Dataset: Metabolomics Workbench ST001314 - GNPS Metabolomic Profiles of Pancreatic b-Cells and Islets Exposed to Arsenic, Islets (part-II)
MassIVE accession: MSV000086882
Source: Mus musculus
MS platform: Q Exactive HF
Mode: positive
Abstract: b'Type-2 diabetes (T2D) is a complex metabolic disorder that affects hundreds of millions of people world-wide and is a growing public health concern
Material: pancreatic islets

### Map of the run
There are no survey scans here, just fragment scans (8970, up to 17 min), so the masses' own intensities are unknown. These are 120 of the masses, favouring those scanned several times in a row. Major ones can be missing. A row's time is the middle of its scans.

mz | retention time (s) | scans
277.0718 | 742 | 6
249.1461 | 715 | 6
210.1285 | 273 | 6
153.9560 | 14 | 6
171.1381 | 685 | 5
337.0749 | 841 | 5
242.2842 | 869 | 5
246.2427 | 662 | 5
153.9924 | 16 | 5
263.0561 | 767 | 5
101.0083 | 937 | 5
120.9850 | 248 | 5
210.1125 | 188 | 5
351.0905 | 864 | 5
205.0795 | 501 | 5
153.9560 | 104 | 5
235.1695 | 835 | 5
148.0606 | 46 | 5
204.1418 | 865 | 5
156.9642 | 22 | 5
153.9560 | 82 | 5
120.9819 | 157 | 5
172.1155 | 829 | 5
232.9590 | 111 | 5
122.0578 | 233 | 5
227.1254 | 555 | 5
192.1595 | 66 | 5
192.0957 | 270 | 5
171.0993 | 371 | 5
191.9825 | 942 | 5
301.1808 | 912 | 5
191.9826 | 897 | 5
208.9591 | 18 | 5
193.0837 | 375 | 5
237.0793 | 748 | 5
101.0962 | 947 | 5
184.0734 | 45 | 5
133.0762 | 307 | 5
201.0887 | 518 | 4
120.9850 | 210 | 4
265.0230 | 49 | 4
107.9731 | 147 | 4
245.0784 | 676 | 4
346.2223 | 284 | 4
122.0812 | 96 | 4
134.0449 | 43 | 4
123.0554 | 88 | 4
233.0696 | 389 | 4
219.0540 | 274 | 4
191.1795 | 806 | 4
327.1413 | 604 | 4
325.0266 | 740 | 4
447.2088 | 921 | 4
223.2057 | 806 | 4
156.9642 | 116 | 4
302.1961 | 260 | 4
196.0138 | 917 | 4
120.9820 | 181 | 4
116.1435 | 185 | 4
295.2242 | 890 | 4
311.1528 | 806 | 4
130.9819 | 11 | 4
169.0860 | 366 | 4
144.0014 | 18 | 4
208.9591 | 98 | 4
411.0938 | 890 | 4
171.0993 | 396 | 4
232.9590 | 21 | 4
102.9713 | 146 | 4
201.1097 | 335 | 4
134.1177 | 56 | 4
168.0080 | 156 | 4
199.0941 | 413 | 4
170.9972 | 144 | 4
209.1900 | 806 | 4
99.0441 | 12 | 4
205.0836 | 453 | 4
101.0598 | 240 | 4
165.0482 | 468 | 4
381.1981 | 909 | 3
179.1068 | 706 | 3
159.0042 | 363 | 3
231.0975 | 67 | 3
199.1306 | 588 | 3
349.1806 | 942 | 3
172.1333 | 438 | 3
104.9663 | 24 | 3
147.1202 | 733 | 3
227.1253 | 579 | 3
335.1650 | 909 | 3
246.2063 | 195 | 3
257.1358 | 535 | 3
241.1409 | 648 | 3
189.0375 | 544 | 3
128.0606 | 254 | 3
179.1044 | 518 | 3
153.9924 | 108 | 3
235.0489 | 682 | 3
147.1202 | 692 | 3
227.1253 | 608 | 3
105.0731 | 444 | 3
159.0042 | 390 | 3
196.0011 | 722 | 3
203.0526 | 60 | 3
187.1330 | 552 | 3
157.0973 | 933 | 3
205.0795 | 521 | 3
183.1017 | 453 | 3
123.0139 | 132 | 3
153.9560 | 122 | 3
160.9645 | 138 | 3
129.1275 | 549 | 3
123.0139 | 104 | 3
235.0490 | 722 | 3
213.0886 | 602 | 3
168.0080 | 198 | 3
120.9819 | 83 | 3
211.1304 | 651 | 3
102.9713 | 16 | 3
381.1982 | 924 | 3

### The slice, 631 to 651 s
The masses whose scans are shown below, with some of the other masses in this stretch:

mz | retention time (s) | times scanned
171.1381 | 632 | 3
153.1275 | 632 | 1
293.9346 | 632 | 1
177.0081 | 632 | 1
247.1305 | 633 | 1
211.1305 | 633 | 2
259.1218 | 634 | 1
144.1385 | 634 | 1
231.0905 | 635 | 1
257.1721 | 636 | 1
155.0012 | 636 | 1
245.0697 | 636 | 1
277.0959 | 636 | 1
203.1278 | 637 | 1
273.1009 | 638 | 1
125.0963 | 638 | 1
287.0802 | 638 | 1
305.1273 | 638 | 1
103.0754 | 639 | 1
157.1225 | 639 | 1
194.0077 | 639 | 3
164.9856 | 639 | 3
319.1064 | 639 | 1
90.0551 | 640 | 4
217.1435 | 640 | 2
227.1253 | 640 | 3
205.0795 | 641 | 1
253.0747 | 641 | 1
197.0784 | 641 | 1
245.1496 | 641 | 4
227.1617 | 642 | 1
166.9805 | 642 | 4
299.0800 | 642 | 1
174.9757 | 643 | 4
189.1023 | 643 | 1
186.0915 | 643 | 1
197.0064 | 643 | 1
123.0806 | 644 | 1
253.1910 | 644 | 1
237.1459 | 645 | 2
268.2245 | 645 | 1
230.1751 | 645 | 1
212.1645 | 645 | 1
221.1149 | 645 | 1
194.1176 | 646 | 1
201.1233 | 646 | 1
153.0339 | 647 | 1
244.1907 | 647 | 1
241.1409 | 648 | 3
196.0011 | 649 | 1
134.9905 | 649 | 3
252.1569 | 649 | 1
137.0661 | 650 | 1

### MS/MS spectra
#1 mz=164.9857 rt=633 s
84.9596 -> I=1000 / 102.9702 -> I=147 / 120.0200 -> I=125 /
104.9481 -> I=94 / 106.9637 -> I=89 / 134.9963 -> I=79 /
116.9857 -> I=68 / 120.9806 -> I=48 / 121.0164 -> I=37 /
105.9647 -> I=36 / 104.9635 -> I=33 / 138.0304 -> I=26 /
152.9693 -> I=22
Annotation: Reads as inorganic or metal-containing ion. (p = 0.80)

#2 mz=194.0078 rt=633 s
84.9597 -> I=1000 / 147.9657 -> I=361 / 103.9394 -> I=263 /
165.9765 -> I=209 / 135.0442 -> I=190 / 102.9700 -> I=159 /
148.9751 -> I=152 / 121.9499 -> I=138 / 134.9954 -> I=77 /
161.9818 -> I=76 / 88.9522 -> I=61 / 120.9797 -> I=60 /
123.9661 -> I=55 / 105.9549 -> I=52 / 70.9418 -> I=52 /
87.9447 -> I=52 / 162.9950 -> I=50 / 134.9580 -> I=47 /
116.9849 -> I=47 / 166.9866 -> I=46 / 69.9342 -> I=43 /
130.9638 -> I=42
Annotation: Reads as inorganic or metal-containing ion. (p = 0.80)

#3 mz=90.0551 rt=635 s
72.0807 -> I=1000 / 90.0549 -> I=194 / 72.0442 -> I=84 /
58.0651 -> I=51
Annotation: Composition C3H8NO2+; not identified further. Much of the strong signal is not assigned to this ion.

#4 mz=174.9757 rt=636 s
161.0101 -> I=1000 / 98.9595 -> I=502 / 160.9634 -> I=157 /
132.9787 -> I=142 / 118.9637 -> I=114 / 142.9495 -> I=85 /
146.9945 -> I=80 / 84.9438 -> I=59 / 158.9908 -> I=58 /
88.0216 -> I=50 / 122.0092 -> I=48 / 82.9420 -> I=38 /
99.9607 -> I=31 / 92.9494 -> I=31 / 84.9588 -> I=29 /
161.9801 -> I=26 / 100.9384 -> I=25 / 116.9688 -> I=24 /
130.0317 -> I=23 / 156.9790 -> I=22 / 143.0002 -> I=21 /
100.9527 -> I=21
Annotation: Reads as inorganic or metal-containing ion. (p = 0.80)

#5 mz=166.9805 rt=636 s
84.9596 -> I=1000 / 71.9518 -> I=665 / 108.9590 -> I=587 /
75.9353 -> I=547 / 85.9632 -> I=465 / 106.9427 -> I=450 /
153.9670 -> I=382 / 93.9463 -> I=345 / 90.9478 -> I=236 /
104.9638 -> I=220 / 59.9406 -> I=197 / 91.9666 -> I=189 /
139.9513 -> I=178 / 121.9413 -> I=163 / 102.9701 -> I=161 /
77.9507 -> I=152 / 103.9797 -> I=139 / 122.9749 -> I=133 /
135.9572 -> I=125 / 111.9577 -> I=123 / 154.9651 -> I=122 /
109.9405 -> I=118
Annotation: Reads as inorganic or metal-containing ion. (p = 0.80)

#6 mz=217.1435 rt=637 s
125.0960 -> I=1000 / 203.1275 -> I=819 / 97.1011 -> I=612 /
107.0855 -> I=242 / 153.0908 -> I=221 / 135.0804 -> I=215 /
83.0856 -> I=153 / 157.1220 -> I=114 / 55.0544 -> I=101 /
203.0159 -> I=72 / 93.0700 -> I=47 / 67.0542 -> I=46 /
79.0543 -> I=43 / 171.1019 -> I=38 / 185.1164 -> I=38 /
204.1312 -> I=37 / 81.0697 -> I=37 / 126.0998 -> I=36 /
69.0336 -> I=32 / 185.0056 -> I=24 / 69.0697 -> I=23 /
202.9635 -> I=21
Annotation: Tentatively Dimethyl azelate, COC(=O)CCCCCCCC(=O)OC or a related isomer (C11H20O4, [M+H]+). (p = 0.52). Likely class: Fatty Acyls.
Annotated peaks: 203.1275: C10H19O4+ (loss of CH2) | 157.1220: C9H17O2+ (loss of C2H4O2) | 153.0908: C9H13O2+ | 135.0804: C9H11O+ | 125.0960: C8H13O+ (loss of C3H8O3) | 107.0855: C8H11+ | 97.1011: C7H13+ (loss of C4H8O4) | 93.0700: C7H9+ | 83.0856: C6H11+ (loss of C5H10O4) | 79.0543: C6H7+ | 67.0542: C5H7+ (loss of C6H14O4) | 55.0544: C4H7+ (loss of C7H14O4)
Ranked candidates for C11H20O4 [M+H]+: Dimethyl azelate, COC(=O)CCCCCCCC(=O)OC 0.41 | 10-Methoxy-10-oxodecanoic acid, COC(=O)CCCCCCCCC(=O)O 0.04 | other 0.55

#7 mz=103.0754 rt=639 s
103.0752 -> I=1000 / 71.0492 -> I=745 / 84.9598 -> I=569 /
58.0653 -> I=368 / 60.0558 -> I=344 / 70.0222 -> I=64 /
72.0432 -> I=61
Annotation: Ion C5H11O2+, likely [M+H]+ of C5H10O2; structure open.

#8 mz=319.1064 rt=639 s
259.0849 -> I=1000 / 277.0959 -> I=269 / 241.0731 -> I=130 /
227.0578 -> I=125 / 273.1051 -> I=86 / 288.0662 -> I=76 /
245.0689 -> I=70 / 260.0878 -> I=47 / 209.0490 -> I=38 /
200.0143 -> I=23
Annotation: Mass differences fit C2H2O to 277.0959, C2H4O2 to 259.0849. Formula: undetermined. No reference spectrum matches.

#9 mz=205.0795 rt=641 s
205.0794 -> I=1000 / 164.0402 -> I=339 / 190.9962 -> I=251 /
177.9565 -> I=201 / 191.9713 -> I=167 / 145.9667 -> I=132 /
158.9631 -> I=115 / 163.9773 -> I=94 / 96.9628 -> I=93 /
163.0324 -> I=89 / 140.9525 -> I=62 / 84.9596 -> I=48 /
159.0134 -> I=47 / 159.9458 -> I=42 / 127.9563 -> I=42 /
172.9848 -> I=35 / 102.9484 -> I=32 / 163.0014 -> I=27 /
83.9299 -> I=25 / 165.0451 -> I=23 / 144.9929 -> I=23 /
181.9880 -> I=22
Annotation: Tentative composition C11H13N2S+. This spectrum alone may not be enough to confirm it.

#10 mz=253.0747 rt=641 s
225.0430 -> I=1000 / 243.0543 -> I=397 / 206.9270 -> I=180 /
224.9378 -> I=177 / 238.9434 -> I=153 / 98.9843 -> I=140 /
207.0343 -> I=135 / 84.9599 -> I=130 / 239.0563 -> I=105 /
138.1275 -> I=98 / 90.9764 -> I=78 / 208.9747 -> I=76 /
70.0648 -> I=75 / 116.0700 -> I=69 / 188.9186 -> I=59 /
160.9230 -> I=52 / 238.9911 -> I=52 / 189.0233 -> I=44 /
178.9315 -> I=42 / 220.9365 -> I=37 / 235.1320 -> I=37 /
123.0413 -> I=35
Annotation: Reads as siloxane background ion. (p = 0.95)

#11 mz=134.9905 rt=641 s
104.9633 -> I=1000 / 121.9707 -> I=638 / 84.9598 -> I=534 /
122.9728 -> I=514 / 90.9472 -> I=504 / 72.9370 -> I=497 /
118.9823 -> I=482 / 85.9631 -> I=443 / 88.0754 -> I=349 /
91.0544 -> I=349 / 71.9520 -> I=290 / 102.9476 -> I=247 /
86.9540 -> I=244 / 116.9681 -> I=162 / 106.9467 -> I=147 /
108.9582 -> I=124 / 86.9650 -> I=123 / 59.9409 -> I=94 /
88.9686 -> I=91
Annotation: Reads as inorganic or metal-containing ion. (p = 0.80)

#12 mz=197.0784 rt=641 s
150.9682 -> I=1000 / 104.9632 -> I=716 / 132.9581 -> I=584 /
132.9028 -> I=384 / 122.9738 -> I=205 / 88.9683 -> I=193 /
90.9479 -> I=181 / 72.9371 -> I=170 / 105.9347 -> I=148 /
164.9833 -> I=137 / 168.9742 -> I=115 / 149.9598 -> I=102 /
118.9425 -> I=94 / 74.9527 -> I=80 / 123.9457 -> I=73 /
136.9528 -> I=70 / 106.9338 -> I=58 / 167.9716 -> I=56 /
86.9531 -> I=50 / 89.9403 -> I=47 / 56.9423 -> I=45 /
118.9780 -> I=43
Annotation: Reads as inorganic or metal-containing ion. (p = 0.80)

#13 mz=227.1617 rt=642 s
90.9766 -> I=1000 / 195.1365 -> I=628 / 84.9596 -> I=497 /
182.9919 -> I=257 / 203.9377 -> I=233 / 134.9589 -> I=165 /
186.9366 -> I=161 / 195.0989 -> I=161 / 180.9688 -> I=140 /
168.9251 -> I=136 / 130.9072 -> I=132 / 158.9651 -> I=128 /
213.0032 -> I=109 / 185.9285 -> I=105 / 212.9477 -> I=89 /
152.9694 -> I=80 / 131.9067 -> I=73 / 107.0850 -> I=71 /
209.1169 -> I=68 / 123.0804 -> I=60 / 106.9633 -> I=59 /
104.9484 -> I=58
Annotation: Mass differences fit CH4O to 195.1365. Formula: undetermined. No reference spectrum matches.

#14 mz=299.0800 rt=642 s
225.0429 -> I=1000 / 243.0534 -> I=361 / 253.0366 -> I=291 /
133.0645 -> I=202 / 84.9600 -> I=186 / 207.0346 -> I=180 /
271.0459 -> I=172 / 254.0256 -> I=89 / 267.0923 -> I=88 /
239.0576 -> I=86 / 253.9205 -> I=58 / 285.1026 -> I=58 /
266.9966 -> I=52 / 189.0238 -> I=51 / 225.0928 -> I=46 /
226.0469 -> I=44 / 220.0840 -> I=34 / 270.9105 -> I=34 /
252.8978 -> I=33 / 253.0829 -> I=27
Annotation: Reads as siloxane background ion. (p = 0.95)

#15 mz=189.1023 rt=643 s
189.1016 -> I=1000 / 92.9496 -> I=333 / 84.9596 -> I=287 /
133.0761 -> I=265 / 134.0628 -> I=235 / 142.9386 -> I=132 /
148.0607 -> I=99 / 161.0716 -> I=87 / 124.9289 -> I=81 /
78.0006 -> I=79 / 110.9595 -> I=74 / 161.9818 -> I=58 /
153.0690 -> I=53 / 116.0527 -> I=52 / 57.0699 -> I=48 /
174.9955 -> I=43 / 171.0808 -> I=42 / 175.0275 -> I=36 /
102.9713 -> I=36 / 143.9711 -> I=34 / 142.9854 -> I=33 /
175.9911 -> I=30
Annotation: Mass differences fit C2H4 to 161.0716. Formula: undetermined. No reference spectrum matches.

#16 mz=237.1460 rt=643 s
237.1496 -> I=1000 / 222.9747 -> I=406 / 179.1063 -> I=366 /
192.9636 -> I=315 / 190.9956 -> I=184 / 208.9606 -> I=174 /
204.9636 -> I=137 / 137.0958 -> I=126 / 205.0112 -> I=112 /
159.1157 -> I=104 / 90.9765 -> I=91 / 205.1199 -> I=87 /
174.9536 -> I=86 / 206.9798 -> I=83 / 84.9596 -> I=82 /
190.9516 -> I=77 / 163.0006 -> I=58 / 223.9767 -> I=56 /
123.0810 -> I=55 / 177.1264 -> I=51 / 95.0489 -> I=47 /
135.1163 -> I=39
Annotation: Mass differences fit CH4O to 205.1199. Formula: undetermined. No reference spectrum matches.

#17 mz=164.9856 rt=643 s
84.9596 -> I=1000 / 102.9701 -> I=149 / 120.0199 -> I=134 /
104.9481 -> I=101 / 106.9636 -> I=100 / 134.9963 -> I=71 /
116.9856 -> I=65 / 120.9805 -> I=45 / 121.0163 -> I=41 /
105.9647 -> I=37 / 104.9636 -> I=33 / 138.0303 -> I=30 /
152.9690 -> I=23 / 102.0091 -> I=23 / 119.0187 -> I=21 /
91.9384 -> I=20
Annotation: Reads as inorganic or metal-containing ion. (p = 0.80)

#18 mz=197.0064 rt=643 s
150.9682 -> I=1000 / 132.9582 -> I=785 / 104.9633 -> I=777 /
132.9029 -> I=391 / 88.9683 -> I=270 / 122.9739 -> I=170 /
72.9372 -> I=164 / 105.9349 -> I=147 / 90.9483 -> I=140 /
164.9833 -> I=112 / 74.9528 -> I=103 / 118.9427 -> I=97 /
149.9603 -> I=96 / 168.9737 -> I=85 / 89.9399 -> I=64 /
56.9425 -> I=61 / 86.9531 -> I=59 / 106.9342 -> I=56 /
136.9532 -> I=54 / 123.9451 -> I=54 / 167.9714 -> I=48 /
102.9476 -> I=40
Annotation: Reads as inorganic or metal-containing ion. (p = 0.80)

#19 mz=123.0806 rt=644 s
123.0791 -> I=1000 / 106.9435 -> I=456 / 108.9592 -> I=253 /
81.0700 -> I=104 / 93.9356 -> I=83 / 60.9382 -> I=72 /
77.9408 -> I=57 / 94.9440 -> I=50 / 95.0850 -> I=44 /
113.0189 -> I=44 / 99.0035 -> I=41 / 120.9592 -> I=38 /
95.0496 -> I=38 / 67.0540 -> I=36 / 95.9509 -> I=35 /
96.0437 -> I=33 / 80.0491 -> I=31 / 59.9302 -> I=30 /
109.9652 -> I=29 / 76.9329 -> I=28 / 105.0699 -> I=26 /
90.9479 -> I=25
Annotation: Ion C8H11O+, likely [M+H]+ of C8H10O; structure open.

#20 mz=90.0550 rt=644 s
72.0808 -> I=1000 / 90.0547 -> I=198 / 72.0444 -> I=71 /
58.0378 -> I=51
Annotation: Tentative composition C3H8NO2+. Much of the strong signal is not assigned to this ion.

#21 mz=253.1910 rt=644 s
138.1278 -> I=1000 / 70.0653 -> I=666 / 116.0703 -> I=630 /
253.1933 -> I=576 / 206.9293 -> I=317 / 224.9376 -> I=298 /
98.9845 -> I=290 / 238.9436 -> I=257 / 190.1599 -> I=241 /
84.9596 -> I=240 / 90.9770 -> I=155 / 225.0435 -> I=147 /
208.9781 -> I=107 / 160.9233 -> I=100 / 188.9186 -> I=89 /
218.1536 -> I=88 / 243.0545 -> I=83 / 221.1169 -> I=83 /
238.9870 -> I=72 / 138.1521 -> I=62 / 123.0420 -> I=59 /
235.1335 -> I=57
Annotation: Candidate ion formulas, none certain: C14H25N2O2+, score 0.64. If right, neutral C14H24N2O2, [M+H]+. Under C14H25N2O2+: fragments: 218.1536 C14H20NO+, 190.1599 C13H20N+, 138.1278 C9H16N+, 116.0703 C5H10NO2+, 70.0653 C4H8N+. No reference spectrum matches.

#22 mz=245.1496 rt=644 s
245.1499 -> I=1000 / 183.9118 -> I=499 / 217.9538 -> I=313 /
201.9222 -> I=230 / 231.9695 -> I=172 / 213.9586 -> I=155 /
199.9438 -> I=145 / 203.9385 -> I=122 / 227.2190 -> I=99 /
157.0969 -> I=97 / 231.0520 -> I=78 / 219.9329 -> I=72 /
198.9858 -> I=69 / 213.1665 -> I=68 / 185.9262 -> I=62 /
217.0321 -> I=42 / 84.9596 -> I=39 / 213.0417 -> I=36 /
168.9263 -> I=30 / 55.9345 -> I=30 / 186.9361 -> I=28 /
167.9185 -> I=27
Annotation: Formula: undetermined. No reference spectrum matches.

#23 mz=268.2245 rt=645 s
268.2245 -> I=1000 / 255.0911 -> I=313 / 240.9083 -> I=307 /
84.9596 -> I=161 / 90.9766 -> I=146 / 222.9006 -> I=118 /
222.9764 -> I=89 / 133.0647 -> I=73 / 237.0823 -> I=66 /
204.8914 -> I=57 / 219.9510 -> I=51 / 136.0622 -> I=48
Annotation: Tentative composition C14H31NNaO2+. This ion alone may not settle the call.

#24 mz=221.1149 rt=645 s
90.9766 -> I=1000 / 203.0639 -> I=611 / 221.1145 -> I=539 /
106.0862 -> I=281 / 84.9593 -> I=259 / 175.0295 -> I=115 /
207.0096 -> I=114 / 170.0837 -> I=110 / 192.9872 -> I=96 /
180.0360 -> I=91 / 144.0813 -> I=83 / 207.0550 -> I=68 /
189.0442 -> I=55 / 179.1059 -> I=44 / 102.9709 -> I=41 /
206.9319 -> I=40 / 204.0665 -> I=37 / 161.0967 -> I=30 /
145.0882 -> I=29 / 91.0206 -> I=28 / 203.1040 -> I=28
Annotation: Formula: undetermined. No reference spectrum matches.

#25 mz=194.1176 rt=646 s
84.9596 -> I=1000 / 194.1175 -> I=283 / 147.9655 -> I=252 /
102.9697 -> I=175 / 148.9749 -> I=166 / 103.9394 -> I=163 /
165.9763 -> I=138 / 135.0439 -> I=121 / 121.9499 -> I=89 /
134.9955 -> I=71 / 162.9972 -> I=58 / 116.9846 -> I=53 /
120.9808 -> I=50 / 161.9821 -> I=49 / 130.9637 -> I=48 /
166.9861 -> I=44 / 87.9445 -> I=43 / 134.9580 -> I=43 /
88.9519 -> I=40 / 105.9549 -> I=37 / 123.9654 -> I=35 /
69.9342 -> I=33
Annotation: Tentative composition C11H16NO2+. This spectrum alone may not be enough to confirm it. Much of the strong signal is not assigned to this ion.

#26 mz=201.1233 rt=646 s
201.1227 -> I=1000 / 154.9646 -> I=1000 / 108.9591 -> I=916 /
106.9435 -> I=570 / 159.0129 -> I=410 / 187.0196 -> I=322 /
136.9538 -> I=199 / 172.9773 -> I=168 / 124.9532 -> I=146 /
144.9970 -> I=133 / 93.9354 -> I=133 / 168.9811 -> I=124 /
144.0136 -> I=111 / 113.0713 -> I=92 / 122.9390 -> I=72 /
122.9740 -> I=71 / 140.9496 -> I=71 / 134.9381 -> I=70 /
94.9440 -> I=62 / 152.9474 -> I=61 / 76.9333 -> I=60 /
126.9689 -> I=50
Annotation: Reads as inorganic or metal-containing ion. (p = 0.80)

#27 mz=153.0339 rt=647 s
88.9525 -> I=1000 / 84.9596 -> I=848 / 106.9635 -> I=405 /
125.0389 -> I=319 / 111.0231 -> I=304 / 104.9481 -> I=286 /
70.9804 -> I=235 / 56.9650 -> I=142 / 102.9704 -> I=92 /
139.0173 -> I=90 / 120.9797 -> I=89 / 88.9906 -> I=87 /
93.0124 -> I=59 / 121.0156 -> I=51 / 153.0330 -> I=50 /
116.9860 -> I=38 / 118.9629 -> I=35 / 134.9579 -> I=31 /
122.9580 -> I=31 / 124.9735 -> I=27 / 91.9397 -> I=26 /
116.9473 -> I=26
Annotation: Mass differences fit CO to 125.0389, C2H2O to 111.0231. Formula: undetermined. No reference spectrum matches.

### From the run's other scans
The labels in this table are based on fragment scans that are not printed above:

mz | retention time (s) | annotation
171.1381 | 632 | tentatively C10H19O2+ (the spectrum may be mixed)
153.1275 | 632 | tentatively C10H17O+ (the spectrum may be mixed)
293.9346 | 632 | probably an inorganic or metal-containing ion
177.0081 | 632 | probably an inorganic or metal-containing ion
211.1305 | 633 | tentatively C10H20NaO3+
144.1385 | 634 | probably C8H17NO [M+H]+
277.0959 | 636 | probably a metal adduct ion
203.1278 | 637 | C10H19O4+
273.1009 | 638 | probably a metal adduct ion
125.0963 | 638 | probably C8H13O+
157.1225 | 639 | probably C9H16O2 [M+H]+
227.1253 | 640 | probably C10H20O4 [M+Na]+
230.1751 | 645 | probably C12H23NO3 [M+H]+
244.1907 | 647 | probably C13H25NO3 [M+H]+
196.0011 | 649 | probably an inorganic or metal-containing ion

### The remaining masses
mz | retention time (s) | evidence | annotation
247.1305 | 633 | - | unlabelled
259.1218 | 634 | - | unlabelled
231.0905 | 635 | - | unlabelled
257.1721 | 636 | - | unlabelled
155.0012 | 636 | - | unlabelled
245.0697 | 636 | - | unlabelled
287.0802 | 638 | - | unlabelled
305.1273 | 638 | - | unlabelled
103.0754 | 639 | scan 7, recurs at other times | probably C5H10O2 [M+H]+ (perhaps background, or a peak's tail)
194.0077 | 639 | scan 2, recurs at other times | probably an inorganic or metal-containing ion (perhaps background, or a peak's tail)
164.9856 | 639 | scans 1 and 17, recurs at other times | probably an inorganic or metal-containing ion (perhaps background, or a peak's tail)
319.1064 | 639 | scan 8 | unlabelled
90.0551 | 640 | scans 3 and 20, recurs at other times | probably C3H8NO2+ (the spectrum may be mixed) (perhaps background, or a peak's tail)
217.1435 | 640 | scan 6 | tentatively Dimethyl azelate or an isomer, C11H20O4 [M+H]+
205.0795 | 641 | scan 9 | tentatively C11H13N2S+
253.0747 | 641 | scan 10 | probably a siloxane background ion
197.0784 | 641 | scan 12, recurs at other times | probably an inorganic or metal-containing ion (perhaps background, or a peak's tail)
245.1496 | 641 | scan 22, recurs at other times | unlabelled (perhaps background, or a peak's tail)
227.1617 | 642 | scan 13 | unlabelled
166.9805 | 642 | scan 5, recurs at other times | probably an inorganic or metal-containing ion (perhaps background, or a peak's tail)
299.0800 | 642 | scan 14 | probably a siloxane background ion
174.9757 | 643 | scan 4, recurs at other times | probably an inorganic or metal-containing ion (perhaps background, or a peak's tail)
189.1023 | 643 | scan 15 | unlabelled
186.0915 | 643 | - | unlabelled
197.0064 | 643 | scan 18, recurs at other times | probably an inorganic or metal-containing ion (perhaps background, or a peak's tail)
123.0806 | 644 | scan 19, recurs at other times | probably C8H10O [M+H]+ (perhaps background, or a peak's tail)
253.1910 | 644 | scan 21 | unlabelled
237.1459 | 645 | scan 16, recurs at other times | unlabelled (perhaps background, or a peak's tail)
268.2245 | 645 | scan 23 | tentatively C14H31NNaO2+
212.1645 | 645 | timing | probably [M+H-H2O]+ of the molecule that gives 230.1751 (C12H23NO3)
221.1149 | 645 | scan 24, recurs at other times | unlabelled (perhaps background, or a peak's tail)
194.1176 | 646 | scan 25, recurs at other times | tentatively C11H16NO2+ (the spectrum may be mixed) (perhaps background, or a peak's tail)
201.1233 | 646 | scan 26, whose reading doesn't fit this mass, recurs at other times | unlabelled (perhaps background, or a peak's tail)
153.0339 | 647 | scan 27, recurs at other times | unlabelled (perhaps background, or a peak's tail)
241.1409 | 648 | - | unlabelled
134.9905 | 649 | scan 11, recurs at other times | probably an inorganic or metal-containing ion (perhaps background, or a peak's tail)
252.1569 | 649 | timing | probably [M+Na]+ of the molecule that gives 230.1751 (C12H23NO3)
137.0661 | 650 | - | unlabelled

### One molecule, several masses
- At 645 s, 3 masses probably come from one molecule, C12H23NO3: 230.1751 [M+H]+, 252.1569 [M+Na]+ and 212.1645 [M+H-H2O]+.